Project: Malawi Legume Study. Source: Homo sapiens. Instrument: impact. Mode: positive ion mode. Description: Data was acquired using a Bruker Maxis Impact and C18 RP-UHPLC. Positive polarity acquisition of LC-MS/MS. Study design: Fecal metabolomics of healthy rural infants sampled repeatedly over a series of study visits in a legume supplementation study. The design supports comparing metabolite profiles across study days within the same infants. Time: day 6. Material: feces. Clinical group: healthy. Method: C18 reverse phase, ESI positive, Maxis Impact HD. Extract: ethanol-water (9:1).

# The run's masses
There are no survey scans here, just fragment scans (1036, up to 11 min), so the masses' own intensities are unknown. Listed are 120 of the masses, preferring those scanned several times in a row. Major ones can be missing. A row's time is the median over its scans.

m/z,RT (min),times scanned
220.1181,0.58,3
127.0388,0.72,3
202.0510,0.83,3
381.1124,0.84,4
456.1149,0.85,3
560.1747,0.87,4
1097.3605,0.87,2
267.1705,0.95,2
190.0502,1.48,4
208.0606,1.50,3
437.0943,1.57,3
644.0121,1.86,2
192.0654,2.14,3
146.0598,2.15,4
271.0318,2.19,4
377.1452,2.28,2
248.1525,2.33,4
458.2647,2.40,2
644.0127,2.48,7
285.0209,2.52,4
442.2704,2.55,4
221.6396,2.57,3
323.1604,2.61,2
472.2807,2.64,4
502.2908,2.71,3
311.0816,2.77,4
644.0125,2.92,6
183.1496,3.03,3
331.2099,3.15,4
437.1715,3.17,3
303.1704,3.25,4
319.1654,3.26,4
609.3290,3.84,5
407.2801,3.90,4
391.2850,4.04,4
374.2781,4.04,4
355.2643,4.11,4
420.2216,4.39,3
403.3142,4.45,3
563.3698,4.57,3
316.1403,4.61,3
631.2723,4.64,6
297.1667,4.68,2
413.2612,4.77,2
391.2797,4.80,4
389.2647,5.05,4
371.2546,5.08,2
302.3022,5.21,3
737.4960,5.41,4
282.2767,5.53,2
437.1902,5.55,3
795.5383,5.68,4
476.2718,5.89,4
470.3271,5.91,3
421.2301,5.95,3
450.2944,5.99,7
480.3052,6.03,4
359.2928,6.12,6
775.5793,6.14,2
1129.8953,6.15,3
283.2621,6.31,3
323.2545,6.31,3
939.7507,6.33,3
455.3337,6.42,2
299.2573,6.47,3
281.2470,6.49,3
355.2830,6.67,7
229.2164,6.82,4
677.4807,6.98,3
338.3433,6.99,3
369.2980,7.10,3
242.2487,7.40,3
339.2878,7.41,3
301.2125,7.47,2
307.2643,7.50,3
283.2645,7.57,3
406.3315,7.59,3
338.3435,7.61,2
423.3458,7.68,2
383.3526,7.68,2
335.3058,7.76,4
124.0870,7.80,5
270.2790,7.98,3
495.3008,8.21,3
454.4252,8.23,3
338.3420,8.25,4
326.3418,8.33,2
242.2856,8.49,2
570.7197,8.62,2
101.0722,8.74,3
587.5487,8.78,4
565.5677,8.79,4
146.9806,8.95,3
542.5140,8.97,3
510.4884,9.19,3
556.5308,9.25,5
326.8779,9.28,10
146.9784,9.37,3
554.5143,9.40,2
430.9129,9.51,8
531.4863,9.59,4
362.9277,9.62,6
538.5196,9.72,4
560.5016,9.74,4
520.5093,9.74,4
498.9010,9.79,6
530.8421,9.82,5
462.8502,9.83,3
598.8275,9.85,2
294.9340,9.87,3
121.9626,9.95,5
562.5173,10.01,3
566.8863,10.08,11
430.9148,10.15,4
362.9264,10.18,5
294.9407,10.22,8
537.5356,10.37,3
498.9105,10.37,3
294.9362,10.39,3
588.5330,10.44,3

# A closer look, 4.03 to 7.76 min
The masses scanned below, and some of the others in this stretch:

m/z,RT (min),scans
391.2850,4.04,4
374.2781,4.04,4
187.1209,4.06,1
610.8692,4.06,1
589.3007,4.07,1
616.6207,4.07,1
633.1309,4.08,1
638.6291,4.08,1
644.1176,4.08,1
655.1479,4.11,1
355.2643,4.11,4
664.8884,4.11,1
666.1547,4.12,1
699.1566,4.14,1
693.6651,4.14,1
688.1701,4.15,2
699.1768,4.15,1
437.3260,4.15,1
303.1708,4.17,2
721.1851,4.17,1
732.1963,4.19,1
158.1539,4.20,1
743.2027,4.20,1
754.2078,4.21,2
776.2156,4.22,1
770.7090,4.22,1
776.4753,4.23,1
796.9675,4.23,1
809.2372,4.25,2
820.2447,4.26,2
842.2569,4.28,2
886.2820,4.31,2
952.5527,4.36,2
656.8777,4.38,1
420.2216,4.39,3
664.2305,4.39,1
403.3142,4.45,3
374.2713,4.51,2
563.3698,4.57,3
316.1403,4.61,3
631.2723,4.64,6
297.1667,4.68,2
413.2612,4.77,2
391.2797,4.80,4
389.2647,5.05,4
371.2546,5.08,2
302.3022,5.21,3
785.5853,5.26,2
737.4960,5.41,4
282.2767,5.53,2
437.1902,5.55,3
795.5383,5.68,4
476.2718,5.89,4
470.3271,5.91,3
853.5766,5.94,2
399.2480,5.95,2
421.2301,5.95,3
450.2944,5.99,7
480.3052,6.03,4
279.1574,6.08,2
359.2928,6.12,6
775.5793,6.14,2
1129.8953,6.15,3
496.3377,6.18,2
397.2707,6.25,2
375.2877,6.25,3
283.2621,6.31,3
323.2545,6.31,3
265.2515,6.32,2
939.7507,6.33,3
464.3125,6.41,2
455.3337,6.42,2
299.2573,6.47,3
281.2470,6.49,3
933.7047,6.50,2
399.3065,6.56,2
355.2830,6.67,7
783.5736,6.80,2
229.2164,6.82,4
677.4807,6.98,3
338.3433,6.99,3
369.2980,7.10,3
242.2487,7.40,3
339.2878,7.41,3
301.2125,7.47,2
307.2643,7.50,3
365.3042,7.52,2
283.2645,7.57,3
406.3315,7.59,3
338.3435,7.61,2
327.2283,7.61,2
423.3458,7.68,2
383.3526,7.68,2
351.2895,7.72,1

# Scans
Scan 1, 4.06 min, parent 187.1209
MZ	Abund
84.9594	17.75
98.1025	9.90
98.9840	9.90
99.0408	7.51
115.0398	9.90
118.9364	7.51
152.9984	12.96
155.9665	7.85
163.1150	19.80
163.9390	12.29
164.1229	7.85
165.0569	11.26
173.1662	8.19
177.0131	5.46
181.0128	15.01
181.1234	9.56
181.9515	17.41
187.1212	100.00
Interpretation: Ion formula C10H16N2Na+; adduct and structure open. This ion alone may not settle the call. Much of the strong signal is not assigned to this ion.

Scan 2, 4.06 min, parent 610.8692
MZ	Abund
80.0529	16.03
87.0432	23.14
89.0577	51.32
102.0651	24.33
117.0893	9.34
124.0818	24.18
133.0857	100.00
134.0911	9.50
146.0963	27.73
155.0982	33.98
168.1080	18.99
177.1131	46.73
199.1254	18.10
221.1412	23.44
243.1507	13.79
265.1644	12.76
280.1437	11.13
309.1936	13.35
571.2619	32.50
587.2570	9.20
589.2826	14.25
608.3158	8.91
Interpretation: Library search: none. Formula: undetermined. Small ions: 146.0963 C10H12N+, 102.0651 C3H8N3O+, 87.0432 C4H7O2+.

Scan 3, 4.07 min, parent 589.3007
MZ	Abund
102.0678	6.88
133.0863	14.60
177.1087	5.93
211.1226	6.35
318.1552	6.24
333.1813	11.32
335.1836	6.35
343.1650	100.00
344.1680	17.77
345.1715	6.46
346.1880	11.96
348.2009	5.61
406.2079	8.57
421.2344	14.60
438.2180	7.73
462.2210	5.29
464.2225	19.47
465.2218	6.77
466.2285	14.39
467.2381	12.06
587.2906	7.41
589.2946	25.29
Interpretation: Tentatively C=CC1=C(C)C(CC2=NC(=Cc3[nH]c(CC4NC(=O)C(C)=C4CC)c(C)c3CCC(=O)O)C(CCC(=O)O)=C2C)NC1=O (C33H40N4O6, [M+H]+).
Assigned peaks:
464.2225: C31H30NO3+
462.2210: C30H28N3O2+
438.2180: C28H28N3O2+
343.1650: C19H23N2O4+
335.1836: C19H27O5+
333.1813: C18H25N2O4+
211.1226: C14H15N2+
Chance of each structure for C33H40N4O6 [M+H]+:
C=CC1=C(C)C(CC2=NC(=Cc3[nH]c(CC4NC(=O)C(C)=C4CC)c(C)c3CCC(=O)O)C(CCC(=O)O)=C2C)NC1=O (50%)
something else (50%)

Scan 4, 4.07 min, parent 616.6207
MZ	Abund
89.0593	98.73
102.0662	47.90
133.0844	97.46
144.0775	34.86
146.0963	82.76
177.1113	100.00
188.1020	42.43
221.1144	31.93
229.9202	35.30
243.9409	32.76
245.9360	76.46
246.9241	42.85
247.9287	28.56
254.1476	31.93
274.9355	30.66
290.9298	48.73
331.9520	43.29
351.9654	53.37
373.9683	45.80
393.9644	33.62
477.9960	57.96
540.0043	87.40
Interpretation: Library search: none. Formula: undetermined. Small ions: 146.0963 C10H12N+, 89.0593 C4H9O2+.

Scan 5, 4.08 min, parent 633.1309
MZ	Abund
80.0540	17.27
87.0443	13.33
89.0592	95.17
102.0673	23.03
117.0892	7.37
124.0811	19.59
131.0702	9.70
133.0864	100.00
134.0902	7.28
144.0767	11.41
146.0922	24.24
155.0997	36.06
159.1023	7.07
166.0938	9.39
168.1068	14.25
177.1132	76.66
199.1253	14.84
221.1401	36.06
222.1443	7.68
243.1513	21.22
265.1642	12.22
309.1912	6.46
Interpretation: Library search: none. Formula: undetermined. Small ions: 159.1023 C8H15O3+, 89.0592 C4H9O2+, 87.0443 C4H7O2+.

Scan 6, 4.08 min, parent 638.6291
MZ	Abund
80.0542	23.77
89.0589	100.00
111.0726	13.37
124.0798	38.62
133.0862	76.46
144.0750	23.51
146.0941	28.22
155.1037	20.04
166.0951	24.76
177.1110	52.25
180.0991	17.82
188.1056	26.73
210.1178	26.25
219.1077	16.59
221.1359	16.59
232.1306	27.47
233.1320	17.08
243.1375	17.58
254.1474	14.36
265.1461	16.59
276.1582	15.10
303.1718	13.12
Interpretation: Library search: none. Formula: undetermined. Small ions: 89.0589 C4H9O2+.

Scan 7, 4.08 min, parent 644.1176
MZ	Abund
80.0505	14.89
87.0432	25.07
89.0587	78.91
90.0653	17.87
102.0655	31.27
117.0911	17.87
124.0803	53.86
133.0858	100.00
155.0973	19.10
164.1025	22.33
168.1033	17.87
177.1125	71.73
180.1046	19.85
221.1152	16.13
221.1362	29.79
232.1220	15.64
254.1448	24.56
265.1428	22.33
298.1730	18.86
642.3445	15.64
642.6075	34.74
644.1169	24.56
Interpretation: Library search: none. Formula: undetermined. Small ions: 168.1033 C9H14NO2+, 102.0655 C3H8N3O+, 89.0587 C4H9O2+, 87.0432 C4H7O2+, 80.0505 C5H6N+.

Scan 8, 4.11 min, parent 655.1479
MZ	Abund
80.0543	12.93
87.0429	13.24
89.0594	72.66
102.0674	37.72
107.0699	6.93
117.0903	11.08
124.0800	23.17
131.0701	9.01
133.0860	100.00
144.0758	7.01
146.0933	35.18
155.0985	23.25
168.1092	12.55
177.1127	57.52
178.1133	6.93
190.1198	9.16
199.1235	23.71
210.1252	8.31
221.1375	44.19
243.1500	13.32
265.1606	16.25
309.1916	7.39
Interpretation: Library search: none. Formula: undetermined. Small ions: 144.0758 C5H10N3O2+, 107.0699 C4H11O3+, 89.0594 C4H9O2+, 87.0429 C4H7O2+.

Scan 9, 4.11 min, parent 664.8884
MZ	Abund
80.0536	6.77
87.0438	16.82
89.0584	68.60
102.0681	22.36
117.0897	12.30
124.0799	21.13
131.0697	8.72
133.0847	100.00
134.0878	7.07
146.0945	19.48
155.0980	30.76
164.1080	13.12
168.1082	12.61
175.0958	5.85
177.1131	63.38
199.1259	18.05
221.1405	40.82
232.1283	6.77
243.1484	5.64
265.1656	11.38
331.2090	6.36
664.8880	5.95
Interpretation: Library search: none. Formula: undetermined. Small ions: 164.1080 C10H14NO+, 87.0438 C4H7O2+.

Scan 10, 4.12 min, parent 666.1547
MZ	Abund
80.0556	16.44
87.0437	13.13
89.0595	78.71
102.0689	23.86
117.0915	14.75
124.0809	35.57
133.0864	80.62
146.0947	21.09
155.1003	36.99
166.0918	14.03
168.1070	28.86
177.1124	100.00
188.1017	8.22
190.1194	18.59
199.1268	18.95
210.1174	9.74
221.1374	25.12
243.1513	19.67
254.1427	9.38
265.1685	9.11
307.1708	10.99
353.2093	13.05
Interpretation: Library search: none. Formula: undetermined. Small ions: 89.0595 C4H9O2+, 87.0437 C4H7O2+.

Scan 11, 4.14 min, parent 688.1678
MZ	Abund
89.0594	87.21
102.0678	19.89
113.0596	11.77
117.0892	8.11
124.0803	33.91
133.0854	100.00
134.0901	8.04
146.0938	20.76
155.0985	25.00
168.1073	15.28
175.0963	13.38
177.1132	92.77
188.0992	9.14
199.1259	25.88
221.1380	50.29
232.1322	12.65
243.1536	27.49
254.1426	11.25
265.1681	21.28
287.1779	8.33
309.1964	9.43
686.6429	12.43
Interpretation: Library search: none. Formula: undetermined. Small ions: 89.0594 C4H9O2+.

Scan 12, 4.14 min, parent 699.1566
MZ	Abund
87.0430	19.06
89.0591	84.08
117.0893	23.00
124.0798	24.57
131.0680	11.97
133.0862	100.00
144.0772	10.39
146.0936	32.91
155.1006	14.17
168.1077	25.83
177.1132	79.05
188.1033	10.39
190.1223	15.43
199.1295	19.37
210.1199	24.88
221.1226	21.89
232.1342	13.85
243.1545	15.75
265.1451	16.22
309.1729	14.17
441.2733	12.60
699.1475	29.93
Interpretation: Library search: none. Formula: undetermined. Small ions: 89.0591 C4H9O2+, 87.0430 C4H7O2+.

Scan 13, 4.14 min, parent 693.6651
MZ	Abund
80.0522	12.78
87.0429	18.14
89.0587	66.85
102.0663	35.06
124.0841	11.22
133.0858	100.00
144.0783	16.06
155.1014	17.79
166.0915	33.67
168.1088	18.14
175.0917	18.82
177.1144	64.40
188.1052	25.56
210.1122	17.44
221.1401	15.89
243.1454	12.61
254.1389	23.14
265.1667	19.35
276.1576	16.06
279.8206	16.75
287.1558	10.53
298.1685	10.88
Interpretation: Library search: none. Formula: undetermined. Small ions: 89.0587 C4H9O2+, 87.0429 C4H7O2+.

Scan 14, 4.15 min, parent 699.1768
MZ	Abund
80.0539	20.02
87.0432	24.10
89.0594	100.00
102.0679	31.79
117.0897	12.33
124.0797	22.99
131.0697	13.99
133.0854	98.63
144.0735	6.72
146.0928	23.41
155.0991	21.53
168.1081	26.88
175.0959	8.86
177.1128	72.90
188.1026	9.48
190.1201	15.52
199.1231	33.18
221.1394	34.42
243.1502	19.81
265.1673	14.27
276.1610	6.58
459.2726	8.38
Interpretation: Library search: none. Formula: undetermined. Small ions: 89.0594 C4H9O2+, 87.0432 C4H7O2+.

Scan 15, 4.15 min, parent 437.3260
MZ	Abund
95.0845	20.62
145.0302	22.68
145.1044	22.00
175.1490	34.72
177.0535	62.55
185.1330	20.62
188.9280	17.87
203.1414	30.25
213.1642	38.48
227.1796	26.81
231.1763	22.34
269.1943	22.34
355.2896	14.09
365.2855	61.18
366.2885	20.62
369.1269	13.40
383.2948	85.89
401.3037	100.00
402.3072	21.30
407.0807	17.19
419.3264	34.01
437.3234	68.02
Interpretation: Ion C26H45O5+, likely [M+H]+ of C26H44O5; structure open.
Assigned peaks:
437.3234: C26H45O5+ (precursor)
401.3037: C26H41O3+ loss of 2 H2O
383.2948: C26H39O2+ loss of 3 H2O
365.2855: C26H37O+
231.1763: C16H23O+
227.1796: C17H23+
213.1642: C16H21+
185.1330: C14H17+
177.0535: C10H9O3+
175.1490: C13H19+
95.0845: C7H11+
Chance of each structure for C26H44O5 [M+H]+:
Certonardosterol B3, CC(C=CC(C)C1CC(O)C2C3CC(O)C4C(O)C(O)CCC4(C)C3CCC12C)CO (6%)
CCC1C(O)C2C3CCC(C(C)CCC(=O)O)C3(C)CC(O)C2C2(C)CCC(O)CC12 (3%)
CC(CCCCC(=O)O)C1CCC2C3C(O)C(O)C4CC(O)CCC4(C)C3CCC12C (3%)
CC(CC(O)C1CCO1)C1CCC2C3C(O)CC4CC(O)CCC4(C)C3CC(O)C12C (3%)
something else (85%)

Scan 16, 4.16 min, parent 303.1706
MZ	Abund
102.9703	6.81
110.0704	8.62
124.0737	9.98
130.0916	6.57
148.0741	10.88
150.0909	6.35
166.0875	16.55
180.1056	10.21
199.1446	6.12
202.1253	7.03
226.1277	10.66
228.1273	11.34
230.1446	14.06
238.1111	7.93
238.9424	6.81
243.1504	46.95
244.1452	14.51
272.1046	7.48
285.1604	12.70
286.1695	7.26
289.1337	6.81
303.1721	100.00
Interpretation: Ion C17H23N2O3+, likely [M+H]+ of C17H22N2O3; structure open.
Assigned peaks:
303.1721: C17H23N2O3+ (precursor)
285.1604: C17H21N2O2+ loss of H2O
243.1504: C15H19N2O+ loss of C2H4O2
199.1446: C10H19N2O2+
166.0875: C9H12NO2+
150.0909: C9H12NO+

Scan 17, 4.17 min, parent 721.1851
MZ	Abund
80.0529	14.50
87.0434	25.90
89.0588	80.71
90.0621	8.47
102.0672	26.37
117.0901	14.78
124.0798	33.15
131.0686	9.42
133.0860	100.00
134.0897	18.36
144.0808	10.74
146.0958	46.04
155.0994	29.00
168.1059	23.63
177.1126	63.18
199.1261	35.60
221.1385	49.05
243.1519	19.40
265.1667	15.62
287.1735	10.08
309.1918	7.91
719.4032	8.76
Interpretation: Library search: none. Formula: undetermined. Small ions: 144.0808 C10H10N+, 89.0588 C4H9O2+, 87.0434 C4H7O2+.

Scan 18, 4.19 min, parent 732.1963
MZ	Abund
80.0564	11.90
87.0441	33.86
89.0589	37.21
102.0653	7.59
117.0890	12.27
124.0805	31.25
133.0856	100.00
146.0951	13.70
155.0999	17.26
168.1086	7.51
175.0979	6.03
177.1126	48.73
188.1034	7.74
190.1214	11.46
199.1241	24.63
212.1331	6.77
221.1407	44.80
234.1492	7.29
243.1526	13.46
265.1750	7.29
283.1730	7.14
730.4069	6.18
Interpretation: Tentative composition C37H34NO15+. This scan alone may not settle the call.
Assigned peaks:
234.1492: C14H20NO2+
190.1214: C12H16NO+
177.1126: C8H17O4+
175.0979: C8H15O4+
133.0856: C6H13O3+
89.0589: C4H9O2+
87.0441: C4H7O2+

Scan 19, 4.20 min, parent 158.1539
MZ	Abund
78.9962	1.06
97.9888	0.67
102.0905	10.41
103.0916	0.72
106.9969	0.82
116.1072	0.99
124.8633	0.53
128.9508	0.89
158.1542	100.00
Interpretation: Ion C9H20NO+, likely [M+H]+ of C9H19NO; structure open. This scan alone may not settle the call.
Assigned peaks:
158.1542: C9H20NO+ (precursor)
116.1072: C6H14NO+ loss of C3H6
102.0905: C5H12NO+ loss of C4H8

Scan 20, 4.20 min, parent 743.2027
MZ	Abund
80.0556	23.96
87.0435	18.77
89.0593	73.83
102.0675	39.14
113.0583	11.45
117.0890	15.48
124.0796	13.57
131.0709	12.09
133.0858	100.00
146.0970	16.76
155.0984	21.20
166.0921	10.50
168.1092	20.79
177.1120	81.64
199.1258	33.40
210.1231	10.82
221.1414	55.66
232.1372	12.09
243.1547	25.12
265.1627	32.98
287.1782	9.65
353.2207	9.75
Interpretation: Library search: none. Formula: undetermined. Small ions: 146.0970 C10H12N+, 89.0593 C4H9O2+, 87.0435 C4H7O2+.

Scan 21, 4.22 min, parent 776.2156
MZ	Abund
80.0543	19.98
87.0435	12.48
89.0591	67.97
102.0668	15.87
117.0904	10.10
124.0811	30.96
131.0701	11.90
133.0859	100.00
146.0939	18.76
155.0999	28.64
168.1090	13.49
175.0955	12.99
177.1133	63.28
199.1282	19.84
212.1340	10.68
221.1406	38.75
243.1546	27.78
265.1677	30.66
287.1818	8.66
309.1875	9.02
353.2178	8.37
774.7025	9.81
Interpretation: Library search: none. Formula: undetermined. Small ions: 89.0591 C4H9O2+, 87.0435 C4H7O2+.

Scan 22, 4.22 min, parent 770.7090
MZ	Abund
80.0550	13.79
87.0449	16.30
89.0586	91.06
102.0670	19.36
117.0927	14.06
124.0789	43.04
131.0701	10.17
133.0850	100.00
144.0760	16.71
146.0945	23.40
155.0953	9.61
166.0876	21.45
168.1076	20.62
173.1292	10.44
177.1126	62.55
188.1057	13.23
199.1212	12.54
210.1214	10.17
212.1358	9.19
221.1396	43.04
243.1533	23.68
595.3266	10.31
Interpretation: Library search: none. Formula: undetermined. Small ions: 166.0876 C9H12NO2+, 144.0760 C5H10N3O2+, 89.0586 C4H9O2+, 87.0449 C4H7O2+.

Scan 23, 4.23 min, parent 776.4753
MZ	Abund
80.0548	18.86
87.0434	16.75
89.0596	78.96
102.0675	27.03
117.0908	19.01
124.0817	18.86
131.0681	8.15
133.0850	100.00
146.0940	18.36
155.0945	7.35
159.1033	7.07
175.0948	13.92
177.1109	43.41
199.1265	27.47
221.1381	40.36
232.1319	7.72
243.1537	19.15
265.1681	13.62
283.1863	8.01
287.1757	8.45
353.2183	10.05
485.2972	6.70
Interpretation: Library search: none. Formula: undetermined. Small ions: 89.0596 C4H9O2+, 87.0434 C4H7O2+.

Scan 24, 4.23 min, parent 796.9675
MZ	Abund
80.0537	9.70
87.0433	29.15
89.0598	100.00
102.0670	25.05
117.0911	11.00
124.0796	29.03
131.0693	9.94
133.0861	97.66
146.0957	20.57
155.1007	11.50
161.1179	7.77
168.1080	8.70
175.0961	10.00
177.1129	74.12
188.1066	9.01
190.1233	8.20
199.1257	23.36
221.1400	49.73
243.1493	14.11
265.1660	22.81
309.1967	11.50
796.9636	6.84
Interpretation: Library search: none. Formula: undetermined. Small ions: 89.0598 C4H9O2+, 87.0433 C4H7O2+.

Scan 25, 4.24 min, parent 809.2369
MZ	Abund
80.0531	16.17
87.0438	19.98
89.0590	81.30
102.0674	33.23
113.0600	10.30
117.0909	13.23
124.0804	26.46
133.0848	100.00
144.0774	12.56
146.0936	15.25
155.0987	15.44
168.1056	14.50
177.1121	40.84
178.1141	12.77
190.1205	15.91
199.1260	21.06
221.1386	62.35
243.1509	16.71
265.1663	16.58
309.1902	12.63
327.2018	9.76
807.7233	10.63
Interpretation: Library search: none. Formula: undetermined. Small ions: 89.0590 C4H9O2+, 87.0438 C4H7O2+.

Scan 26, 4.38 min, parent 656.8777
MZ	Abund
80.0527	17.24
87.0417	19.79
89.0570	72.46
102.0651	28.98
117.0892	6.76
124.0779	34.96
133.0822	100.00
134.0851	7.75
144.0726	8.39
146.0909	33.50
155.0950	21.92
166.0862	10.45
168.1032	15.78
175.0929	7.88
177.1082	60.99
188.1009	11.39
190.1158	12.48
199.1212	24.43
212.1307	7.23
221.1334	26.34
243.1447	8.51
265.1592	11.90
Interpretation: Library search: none. Formula: undetermined. Small ions: 168.1032 C9H14NO2+, 102.0651 C3H8N3O+.

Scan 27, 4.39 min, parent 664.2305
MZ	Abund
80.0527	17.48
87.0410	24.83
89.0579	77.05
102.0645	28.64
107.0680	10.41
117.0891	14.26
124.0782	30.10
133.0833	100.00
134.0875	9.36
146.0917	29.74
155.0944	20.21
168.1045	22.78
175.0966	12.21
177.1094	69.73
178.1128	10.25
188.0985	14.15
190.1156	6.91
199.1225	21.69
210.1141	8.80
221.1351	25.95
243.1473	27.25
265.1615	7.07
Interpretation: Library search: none. Formula: undetermined. Small ions: 146.0917 C5H12N3O2+.

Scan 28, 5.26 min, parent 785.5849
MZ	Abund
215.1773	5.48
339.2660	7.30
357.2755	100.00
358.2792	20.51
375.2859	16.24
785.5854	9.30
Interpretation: Tentative composition C48H79O8+. The selected precursor is its M+2 isotope peak.

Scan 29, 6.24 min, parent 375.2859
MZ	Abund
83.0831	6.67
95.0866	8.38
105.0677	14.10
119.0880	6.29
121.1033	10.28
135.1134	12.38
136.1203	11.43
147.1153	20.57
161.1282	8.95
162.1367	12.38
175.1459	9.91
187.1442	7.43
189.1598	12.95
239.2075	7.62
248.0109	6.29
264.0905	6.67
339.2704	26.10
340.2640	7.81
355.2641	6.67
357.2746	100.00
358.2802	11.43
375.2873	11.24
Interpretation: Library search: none. Ranked ion formulas (unconfirmed): C19H39N2O5+ 0.66. Top candidate: [M+H]+ of C19H38N2O5. Under C19H39N2O5+: fragments: 357.2746 C19H37N2O4+, 189.1598 C9H21N2O2+, 187.1442 C9H19N2O2+, 161.1282 C7H17N2O2+, 135.1134 C5H15N2O2+, 95.0866 C7H11+. Neutral losses: H2O to 357.2746.

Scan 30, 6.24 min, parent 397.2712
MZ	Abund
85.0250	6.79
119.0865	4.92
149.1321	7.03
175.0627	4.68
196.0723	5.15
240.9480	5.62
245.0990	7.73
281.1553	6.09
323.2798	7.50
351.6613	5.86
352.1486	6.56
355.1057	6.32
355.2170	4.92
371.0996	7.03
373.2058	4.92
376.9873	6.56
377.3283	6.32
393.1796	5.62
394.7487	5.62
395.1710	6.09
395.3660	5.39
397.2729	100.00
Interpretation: Ion formula C24H38NaO3+; adduct and structure open. This ion alone may not settle the call.

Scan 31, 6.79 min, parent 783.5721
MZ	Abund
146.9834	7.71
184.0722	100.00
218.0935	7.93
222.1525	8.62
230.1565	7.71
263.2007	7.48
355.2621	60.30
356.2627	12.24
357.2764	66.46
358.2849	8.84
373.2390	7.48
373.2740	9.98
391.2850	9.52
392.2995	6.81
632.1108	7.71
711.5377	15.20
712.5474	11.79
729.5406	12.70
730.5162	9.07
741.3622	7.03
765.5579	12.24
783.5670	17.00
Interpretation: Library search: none. Formula: undetermined. Neutral losses: H2O to 765.5579, 3 H2O to 729.5406.

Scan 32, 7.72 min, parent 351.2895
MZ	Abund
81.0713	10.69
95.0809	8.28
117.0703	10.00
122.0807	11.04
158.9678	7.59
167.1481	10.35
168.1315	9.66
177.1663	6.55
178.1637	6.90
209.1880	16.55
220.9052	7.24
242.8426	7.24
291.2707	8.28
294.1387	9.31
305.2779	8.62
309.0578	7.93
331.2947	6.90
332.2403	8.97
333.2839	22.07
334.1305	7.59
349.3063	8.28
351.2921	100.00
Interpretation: Tentative composition C22H39O3+.

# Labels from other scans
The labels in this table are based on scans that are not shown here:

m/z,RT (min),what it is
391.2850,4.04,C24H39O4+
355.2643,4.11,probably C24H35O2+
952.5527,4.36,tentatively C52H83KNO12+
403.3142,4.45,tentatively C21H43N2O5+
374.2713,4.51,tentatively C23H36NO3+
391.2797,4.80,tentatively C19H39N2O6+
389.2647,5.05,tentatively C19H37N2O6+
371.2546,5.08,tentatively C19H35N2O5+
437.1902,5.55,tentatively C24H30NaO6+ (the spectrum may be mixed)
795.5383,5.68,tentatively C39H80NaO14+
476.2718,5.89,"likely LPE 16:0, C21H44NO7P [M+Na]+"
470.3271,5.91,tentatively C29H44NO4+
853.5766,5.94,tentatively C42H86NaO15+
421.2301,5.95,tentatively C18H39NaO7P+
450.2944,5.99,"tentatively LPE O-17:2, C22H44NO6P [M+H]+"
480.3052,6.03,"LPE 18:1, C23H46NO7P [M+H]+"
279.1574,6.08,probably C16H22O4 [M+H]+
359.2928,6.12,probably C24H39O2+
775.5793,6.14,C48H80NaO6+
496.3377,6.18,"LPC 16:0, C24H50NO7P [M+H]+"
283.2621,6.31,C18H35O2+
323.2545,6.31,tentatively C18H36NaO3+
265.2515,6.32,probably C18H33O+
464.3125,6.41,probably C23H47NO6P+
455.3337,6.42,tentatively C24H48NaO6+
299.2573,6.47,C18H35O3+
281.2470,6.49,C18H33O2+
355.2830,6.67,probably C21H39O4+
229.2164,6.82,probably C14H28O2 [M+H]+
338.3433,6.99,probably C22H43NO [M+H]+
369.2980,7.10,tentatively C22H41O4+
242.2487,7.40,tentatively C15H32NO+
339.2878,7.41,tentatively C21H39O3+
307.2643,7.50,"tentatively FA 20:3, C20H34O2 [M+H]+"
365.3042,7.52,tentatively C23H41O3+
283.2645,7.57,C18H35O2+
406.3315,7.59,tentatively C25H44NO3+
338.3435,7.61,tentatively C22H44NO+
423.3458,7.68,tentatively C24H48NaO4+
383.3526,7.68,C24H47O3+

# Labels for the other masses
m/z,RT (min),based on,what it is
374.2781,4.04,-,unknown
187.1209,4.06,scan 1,probably C10H16N2Na+ (the spectrum may be mixed)
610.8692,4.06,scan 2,unknown
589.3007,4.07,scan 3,"tentatively C=CC1=C(C)C(CC2=NC(=Cc3[nH]c(CC4NC(=O)C(C)=C4CC)c(C)c3CCC(=O)O)C(CCC(=O)O)=C2C)NC1=O, C33H40N4O6 [M+H]+"
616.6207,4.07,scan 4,unknown
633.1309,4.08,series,"probably an ethoxylated polymer, in a series with steps of C2H4O"
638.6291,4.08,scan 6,unknown
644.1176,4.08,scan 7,unknown
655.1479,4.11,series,"probably an ethoxylated polymer, in a series with steps of C2H4O"
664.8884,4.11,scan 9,unknown
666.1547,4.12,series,"probably an ethoxylated polymer, in a series with steps of C2H4O"
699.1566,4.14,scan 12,unknown
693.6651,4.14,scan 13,unknown
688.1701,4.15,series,"probably an ethoxylated polymer, in a series with steps of C2H4O"
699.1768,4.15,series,"probably an ethoxylated polymer, in a series with steps of C2H4O"
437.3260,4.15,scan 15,probably C26H44O5 [M+H]+
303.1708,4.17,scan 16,probably C17H22N2O3 [M+H]+
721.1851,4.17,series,"probably an ethoxylated polymer, in a series with steps of C2H4O"
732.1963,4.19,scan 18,"tentatively C37H34NO15+, in a PEG-type series, so probably a contaminant"
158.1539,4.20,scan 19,probably C9H19NO [M+H]+
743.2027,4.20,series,"probably an ethoxylated polymer, in a series with steps of C2H4O"
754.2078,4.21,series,"probably an ethoxylated polymer, in a series with steps of C2H4O"
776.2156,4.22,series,"probably an ethoxylated polymer, in a series with steps of C2H4O"
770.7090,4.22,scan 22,unknown
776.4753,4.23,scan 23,unknown
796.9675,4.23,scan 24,unknown
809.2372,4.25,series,"probably an ethoxylated polymer, in a series with steps of C2H4O"
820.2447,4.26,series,"probably an ethoxylated polymer, in a series with steps of C2H4O"
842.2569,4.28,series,"probably an ethoxylated polymer, in a series with steps of C2H4O"
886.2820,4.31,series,"probably an ethoxylated polymer, in a series with steps of C2H4O"
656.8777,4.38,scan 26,unknown
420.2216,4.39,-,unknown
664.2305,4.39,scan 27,unknown
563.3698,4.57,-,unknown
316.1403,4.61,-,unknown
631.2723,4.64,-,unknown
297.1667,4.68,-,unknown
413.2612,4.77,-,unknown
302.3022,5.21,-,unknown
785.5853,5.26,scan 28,perhaps an isotope peak of C48H79O8+
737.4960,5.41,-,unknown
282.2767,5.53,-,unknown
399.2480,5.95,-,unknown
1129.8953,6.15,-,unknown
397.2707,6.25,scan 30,probably C24H38NaO3+
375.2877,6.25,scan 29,unknown
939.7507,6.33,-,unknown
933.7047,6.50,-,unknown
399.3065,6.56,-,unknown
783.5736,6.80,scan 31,unknown
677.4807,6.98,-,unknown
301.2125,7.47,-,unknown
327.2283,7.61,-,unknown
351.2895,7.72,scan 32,tentatively C22H39O3+